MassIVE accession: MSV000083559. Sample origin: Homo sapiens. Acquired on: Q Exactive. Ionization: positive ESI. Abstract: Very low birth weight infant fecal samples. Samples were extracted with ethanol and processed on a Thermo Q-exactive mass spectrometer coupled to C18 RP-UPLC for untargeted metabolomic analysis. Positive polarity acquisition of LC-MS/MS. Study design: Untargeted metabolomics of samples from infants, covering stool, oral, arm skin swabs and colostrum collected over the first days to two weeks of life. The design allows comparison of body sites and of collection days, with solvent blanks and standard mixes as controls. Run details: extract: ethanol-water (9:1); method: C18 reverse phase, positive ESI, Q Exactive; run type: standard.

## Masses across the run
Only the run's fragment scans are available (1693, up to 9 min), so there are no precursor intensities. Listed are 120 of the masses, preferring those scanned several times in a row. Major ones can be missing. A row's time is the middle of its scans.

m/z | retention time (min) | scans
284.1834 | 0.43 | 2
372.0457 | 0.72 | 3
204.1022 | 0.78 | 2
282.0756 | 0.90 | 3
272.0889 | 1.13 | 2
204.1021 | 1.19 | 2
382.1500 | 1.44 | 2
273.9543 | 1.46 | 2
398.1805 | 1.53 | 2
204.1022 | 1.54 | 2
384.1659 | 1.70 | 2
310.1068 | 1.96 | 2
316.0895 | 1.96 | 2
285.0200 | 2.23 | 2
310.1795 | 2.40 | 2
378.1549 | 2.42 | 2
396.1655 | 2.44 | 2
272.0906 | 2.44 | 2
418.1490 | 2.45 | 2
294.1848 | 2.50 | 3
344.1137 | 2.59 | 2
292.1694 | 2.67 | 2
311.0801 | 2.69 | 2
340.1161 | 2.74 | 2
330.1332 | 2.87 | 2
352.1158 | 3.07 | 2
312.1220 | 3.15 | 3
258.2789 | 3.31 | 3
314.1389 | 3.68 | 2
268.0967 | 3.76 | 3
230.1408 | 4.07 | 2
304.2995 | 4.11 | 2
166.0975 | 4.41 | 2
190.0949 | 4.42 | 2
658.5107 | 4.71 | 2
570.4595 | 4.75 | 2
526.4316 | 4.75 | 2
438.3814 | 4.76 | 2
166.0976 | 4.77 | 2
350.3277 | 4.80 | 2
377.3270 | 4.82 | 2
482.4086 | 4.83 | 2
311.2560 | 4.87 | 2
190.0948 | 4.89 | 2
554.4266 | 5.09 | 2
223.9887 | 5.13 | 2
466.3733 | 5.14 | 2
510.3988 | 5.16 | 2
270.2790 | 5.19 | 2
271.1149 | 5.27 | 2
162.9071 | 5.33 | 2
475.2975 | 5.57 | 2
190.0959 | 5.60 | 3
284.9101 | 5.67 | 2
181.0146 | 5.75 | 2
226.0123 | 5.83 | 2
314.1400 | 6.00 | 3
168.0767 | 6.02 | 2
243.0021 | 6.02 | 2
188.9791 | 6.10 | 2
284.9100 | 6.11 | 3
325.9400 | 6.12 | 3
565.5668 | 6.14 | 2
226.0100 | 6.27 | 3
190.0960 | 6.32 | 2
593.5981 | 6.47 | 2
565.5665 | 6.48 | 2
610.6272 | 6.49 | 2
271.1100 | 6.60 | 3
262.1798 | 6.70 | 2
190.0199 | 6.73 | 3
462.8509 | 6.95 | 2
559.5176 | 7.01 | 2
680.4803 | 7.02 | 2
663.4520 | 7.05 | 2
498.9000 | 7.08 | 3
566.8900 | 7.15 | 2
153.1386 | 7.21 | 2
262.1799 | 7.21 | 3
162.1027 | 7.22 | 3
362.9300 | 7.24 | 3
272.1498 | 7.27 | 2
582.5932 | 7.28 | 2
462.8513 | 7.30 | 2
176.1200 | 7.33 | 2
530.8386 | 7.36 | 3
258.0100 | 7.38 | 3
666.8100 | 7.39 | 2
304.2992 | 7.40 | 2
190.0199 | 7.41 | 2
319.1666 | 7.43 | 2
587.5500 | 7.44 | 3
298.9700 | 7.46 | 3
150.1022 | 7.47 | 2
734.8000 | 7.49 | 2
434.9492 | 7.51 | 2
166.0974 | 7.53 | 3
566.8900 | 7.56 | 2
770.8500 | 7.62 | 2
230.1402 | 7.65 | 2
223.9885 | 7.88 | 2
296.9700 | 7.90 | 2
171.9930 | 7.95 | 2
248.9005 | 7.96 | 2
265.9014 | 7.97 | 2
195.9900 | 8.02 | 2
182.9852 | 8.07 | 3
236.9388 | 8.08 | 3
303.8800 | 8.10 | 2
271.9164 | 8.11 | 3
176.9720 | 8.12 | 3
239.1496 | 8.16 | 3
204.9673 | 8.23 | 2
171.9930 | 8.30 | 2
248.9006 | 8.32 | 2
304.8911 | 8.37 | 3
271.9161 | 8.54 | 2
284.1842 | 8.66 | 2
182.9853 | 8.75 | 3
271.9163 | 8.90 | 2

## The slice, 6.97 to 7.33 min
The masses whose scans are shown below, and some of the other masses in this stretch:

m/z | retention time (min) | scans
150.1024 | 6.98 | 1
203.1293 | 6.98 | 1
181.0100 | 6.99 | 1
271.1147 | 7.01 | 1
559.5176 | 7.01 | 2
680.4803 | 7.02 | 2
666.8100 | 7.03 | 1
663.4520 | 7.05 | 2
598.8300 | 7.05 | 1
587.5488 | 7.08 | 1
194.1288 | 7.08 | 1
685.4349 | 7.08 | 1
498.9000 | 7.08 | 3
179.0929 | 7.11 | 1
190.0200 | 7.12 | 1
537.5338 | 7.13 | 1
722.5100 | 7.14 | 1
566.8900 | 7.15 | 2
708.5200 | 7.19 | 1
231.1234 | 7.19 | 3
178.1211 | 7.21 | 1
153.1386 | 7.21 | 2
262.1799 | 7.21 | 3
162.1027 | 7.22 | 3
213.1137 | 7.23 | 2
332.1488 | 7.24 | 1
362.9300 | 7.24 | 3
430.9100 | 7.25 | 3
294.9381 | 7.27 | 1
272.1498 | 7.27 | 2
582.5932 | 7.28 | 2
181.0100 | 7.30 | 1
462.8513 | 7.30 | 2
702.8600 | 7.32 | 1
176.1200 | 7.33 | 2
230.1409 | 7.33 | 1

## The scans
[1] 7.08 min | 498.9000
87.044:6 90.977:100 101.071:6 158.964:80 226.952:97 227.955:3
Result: Likely salt cluster ion. Confidence 0.96.

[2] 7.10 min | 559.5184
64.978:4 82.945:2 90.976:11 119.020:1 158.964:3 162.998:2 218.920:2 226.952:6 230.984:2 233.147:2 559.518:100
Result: Ion formula C34H68N2NaO2+; adduct and structure open. This ion alone may not settle the call.

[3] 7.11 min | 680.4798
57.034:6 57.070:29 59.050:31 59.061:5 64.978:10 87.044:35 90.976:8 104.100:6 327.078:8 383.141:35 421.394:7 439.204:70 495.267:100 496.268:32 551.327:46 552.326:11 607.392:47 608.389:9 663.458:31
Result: [M+NH4]+ of C42H63O4P, probably Tris(2,4-di-tert-butylphenyl)phosphate, CC(C)(C)c1ccc(OP(=O)(Oc2ccc(C(C)(C)C)cc2C(C)(C)C)Oc2ccc(C(C)(C)C)cc2C(C)(C)C)c(C(C)(C)C)c1. Confidence 0.83.
Peak formulas, by exact mass:
m/z 663.458 C42H64O4P+
m/z 608.389 C37H55NO4P+
m/z 607.392 C38H56O4P+
m/z 552.326 C33H47NO4P+
m/z 551.327 C34H48O4P+
m/z 495.267 C30H40O4P+
m/z 439.204 C26H32O4P+
m/z 383.141 C22H24O4P+
m/z 327.078 C18H16O4P+
m/z 59.050 C3H7O+
m/z 57.070 C4H9+ (*C(C)(C)C)
m/z 57.034 C3H5O+
Possible structures for C42H63O4P [M+NH4]+ (probability):
Tris(2,4-di-tert-butylphenyl)phosphate, CC(C)(C)c1ccc(OP(=O)(Oc2ccc(C(C)(C)C)cc2C(C)(C)C)Oc2ccc(C(C)(C)C)cc2C(C)(C)C)c(C(C)(C)C)c1 83%
something else 17%

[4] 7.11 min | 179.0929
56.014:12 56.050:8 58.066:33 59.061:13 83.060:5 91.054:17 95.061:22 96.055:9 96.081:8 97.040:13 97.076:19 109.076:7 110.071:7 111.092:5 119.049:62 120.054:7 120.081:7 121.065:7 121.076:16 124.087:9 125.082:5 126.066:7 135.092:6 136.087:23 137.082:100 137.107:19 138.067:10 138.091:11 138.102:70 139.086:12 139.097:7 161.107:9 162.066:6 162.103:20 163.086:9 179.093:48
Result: Ion C8H11N4O+, likely [M+H]+ of C8H10N4O; structure open. Confidence 0.75.
Peak formulas, by exact mass:
m/z 179.093 C8H11N4O+ precursor
m/z 162.066 C8H8N3O+
m/z 139.086 C7H11N2O+
m/z 138.091 C6H10N4+•
m/z 138.067 C6H8N3O+
m/z 137.082 C6H9N4+
m/z 136.087 C7H10N3+
m/z 126.066 C5H8N3O+
m/z 125.082 C5H9N4+
m/z 124.087 C6H10N3+
m/z 121.076 C7H9N2+
m/z 111.092 C6H11N2+
m/z 110.071 C5H8N3+
m/z 109.076 C6H9N2+
m/z 97.076 C5H9N2+
m/z 97.040 C4H5N2O+
m/z 96.081 C6H10N+
m/z 96.055 C4H6N3+
m/z 95.061 C5H7N2+
m/z 83.060 C4H7N2+
m/z 59.061 C2H7N2+
m/z 58.066 C3H8N+
m/z 56.050 C3H6N+
m/z 56.014 C2H2NO+

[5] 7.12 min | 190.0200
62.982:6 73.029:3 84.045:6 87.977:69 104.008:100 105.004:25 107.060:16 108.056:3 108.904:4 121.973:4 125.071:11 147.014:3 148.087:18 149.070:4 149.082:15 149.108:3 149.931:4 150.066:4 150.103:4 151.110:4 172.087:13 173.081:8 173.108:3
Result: Unknown.

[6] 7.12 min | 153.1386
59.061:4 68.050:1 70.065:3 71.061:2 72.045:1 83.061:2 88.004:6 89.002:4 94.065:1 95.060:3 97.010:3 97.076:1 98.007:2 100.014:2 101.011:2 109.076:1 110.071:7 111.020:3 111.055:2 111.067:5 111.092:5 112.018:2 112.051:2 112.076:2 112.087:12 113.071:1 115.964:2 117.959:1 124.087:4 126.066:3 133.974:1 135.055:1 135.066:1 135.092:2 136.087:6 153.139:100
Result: Ion formula probably C9H17N2+.

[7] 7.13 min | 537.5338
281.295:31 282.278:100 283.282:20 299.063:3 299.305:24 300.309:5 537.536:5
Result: Tentatively N-[2-(hexadecanoylamino)ethyl]hexadecanamide, CCCCCCCCCCCCCCCC(=O)NCCNC(=O)CCCCCCCCCCCCCCC or a related isomer (C34H68N2O2, [M+H]+). Confidence 0.68. Class: Fatty Acyls.
Peak formulas, by exact mass:
m/z 537.536 C34H69N2O2+ precursor
m/z 299.305 C18H39N2O+
m/z 282.278 C18H36NO+
m/z 281.295 C18H37N2+

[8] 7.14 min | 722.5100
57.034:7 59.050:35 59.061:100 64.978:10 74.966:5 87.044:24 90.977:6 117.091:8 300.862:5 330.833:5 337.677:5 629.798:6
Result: Fragments with one fitting formula: 87.044 C4H7O2+, 59.061 C2H7N2+, 59.050 C3H7O+, 57.034 C3H5O+.

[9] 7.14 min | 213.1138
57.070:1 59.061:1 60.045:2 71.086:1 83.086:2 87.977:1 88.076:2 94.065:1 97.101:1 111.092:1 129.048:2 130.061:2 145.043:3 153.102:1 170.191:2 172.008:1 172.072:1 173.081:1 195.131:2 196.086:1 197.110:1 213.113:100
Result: Ion formula probably C12H13N4+. This ion alone may not settle the call.

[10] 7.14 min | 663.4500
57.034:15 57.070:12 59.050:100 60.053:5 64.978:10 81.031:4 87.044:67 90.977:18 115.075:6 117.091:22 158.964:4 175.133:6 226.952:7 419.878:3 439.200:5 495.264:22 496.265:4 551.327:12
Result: Appears at about the same time as scan 3, and together they fit one molecule, C42H63O4P, as [M+NH4]+ there and [M+H]+ here. Tentatively Tris(2,4-di-tert-butylphenyl)phosphate, CC(C)(C)c1ccc(OP(=O)(Oc2ccc(C(C)(C)C)cc2C(C)(C)C)Oc2ccc(C(C)(C)C)cc2C(C)(C)C)c(C(C)(C)C)c1 (C42H63O4P, [M+H]+). This scan alone may not settle the call. Confidence 0.59.
Peak formulas, by exact mass:
m/z 551.327 C34H48O4P+
m/z 495.264 C30H40O4P+
m/z 439.200 C26H32O4P+
m/z 59.050 C3H7O+
m/z 57.070 C4H9+
m/z 57.034 C3H5O+
Possible structures for C42H63O4P [M+H]+ (probability):
Tris(2,4-di-tert-butylphenyl)phosphate, CC(C)(C)c1ccc(OP(=O)(Oc2ccc(C(C)(C)C)cc2C(C)(C)C)Oc2ccc(C(C)(C)C)cc2C(C)(C)C)c(C(C)(C)C)c1 59%
something else 41%

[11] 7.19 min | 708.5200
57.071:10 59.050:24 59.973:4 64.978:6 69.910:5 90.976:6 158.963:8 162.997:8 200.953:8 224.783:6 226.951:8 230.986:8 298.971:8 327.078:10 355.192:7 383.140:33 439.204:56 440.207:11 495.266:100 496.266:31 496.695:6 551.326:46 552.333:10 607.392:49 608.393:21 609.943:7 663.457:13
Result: Fragments with one fitting formula: 59.050 C3H7O+, 57.071 C4H9+.

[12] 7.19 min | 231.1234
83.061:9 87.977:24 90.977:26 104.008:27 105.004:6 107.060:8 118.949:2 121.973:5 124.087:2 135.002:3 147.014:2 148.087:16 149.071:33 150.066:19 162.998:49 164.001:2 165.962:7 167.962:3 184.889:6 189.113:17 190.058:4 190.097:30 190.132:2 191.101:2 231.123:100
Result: Ion formula probably C12H15N4O+. This spectrum alone may not be enough to confirm it.

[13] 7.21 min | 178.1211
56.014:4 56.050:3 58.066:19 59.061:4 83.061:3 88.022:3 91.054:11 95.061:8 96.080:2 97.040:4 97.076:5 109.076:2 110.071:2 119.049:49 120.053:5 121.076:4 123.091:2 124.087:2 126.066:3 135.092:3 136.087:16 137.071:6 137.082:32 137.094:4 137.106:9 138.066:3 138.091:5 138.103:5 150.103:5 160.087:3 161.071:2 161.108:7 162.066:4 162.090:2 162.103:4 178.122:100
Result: Fragments with one fitting formula: 135.092 C8H11N2+, 121.076 C7H9N2+, 91.054 C7H7+, 59.061 C2H7N2+, 58.066 C3H8N+, 56.050 C3H6N+, 56.014 C2H2NO+. Often a marker: 91.054 (benzyl or tropylium); isomers are possible.

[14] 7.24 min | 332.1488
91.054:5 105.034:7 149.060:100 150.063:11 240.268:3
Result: [M+NH4]+ of C18H18O5; probably Diethylene glycol dibenzoate, O=C(OCCOCCOC(=O)c1ccccc1)c1ccccc1 or a near isomer. Confidence 0.89. Class: Benzene and substituted derivatives.
Peak formulas, by exact mass:
m/z 149.060 C9H9O2+
m/z 105.034 C7H5O+
m/z 91.054 C7H7+
Possible structures for C18H18O5 [M+NH4]+ (probability):
Diethylene glycol dibenzoate, O=C(OCCOCCOC(=O)c1ccccc1)c1ccccc1 49%
something else 51%

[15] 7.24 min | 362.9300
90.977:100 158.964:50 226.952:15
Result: Likely salt cluster ion. Confidence 0.97.

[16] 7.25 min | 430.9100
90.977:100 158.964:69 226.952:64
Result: Likely salt cluster ion. Confidence 0.80.

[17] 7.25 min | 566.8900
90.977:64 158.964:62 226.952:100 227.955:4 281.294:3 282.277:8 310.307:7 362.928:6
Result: Likely salt cluster ion. Confidence 0.80.

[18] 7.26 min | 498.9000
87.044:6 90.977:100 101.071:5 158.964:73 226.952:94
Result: Likely salt cluster ion. Confidence 0.96.

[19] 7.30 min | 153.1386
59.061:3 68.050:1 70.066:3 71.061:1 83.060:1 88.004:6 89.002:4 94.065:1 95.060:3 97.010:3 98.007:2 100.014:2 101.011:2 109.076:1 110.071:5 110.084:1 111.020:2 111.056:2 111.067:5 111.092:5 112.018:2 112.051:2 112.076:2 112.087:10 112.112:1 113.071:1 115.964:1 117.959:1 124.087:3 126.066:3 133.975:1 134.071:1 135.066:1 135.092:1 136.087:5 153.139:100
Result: Ion formula probably C9H17N2+. This scan alone may not settle the call.

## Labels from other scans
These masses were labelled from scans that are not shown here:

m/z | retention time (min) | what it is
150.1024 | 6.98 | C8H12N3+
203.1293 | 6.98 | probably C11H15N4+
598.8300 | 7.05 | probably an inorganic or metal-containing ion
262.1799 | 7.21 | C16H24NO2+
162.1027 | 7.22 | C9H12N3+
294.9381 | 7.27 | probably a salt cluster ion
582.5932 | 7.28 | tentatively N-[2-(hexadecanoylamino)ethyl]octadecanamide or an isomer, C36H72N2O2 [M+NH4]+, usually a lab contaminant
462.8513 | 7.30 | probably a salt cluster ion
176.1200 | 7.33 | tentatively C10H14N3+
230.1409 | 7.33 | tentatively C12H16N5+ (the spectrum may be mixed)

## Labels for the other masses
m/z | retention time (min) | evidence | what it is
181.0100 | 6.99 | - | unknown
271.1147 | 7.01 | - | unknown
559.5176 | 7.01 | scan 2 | probably C34H68N2NaO2+
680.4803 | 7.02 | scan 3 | likely Tris(2,4-di-tert-butylphenyl)phosphate, C42H63O4P [M+NH4]+, usually a lab contaminant
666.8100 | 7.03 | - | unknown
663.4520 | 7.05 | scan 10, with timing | probably [M+H]+ of the molecule that gives 680.4803 (likely Tris(2,4-di-tert-butylphenyl)phosphate), usually a lab contaminant
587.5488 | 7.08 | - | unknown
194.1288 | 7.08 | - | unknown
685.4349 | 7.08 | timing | probably [M+Na]+ of the molecule that gives 680.4803 (likely Tris(2,4-di-tert-butylphenyl)phosphate), usually a lab contaminant
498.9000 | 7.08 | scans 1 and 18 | probably a salt cluster ion
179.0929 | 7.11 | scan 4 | probably C8H10N4O [M+H]+
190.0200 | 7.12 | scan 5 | unknown
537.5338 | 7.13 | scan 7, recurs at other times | tentatively N-[2-(hexadecanoylamino)ethyl]hexadecanamide or an isomer, C34H68N2O2 [M+H]+, usually a lab contaminant (perhaps background, or a peak's tail)
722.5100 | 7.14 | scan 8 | unknown
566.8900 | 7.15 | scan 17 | probably a salt cluster ion
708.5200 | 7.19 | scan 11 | unknown
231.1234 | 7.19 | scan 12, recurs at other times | tentatively C12H15N4O+ (perhaps background, or a peak's tail)
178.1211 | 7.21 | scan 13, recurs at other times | unknown (perhaps background, or a peak's tail)
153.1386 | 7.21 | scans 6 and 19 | tentatively C9H17N2+
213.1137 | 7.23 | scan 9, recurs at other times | tentatively C12H13N4+ (perhaps background, or a peak's tail)
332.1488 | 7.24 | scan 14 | likely Diethylene glycol dibenzoate or an isomer, C18H18O5 [M+NH4]+, usually a lab contaminant
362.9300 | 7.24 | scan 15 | probably a salt cluster ion
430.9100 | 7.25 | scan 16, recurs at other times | probably a salt cluster ion (perhaps background, or a peak's tail)
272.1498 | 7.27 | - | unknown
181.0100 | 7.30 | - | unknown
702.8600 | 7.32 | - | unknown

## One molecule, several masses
- At 7.02 min, 3 masses probably come from one molecule, likely Tris(2,4-di-tert-butylphenyl)phosphate (C42H63O4P), usually a lab contaminant: 680.4803 [M+NH4]+, 663.4520 [M+H]+ and 685.4349 [M+Na]+.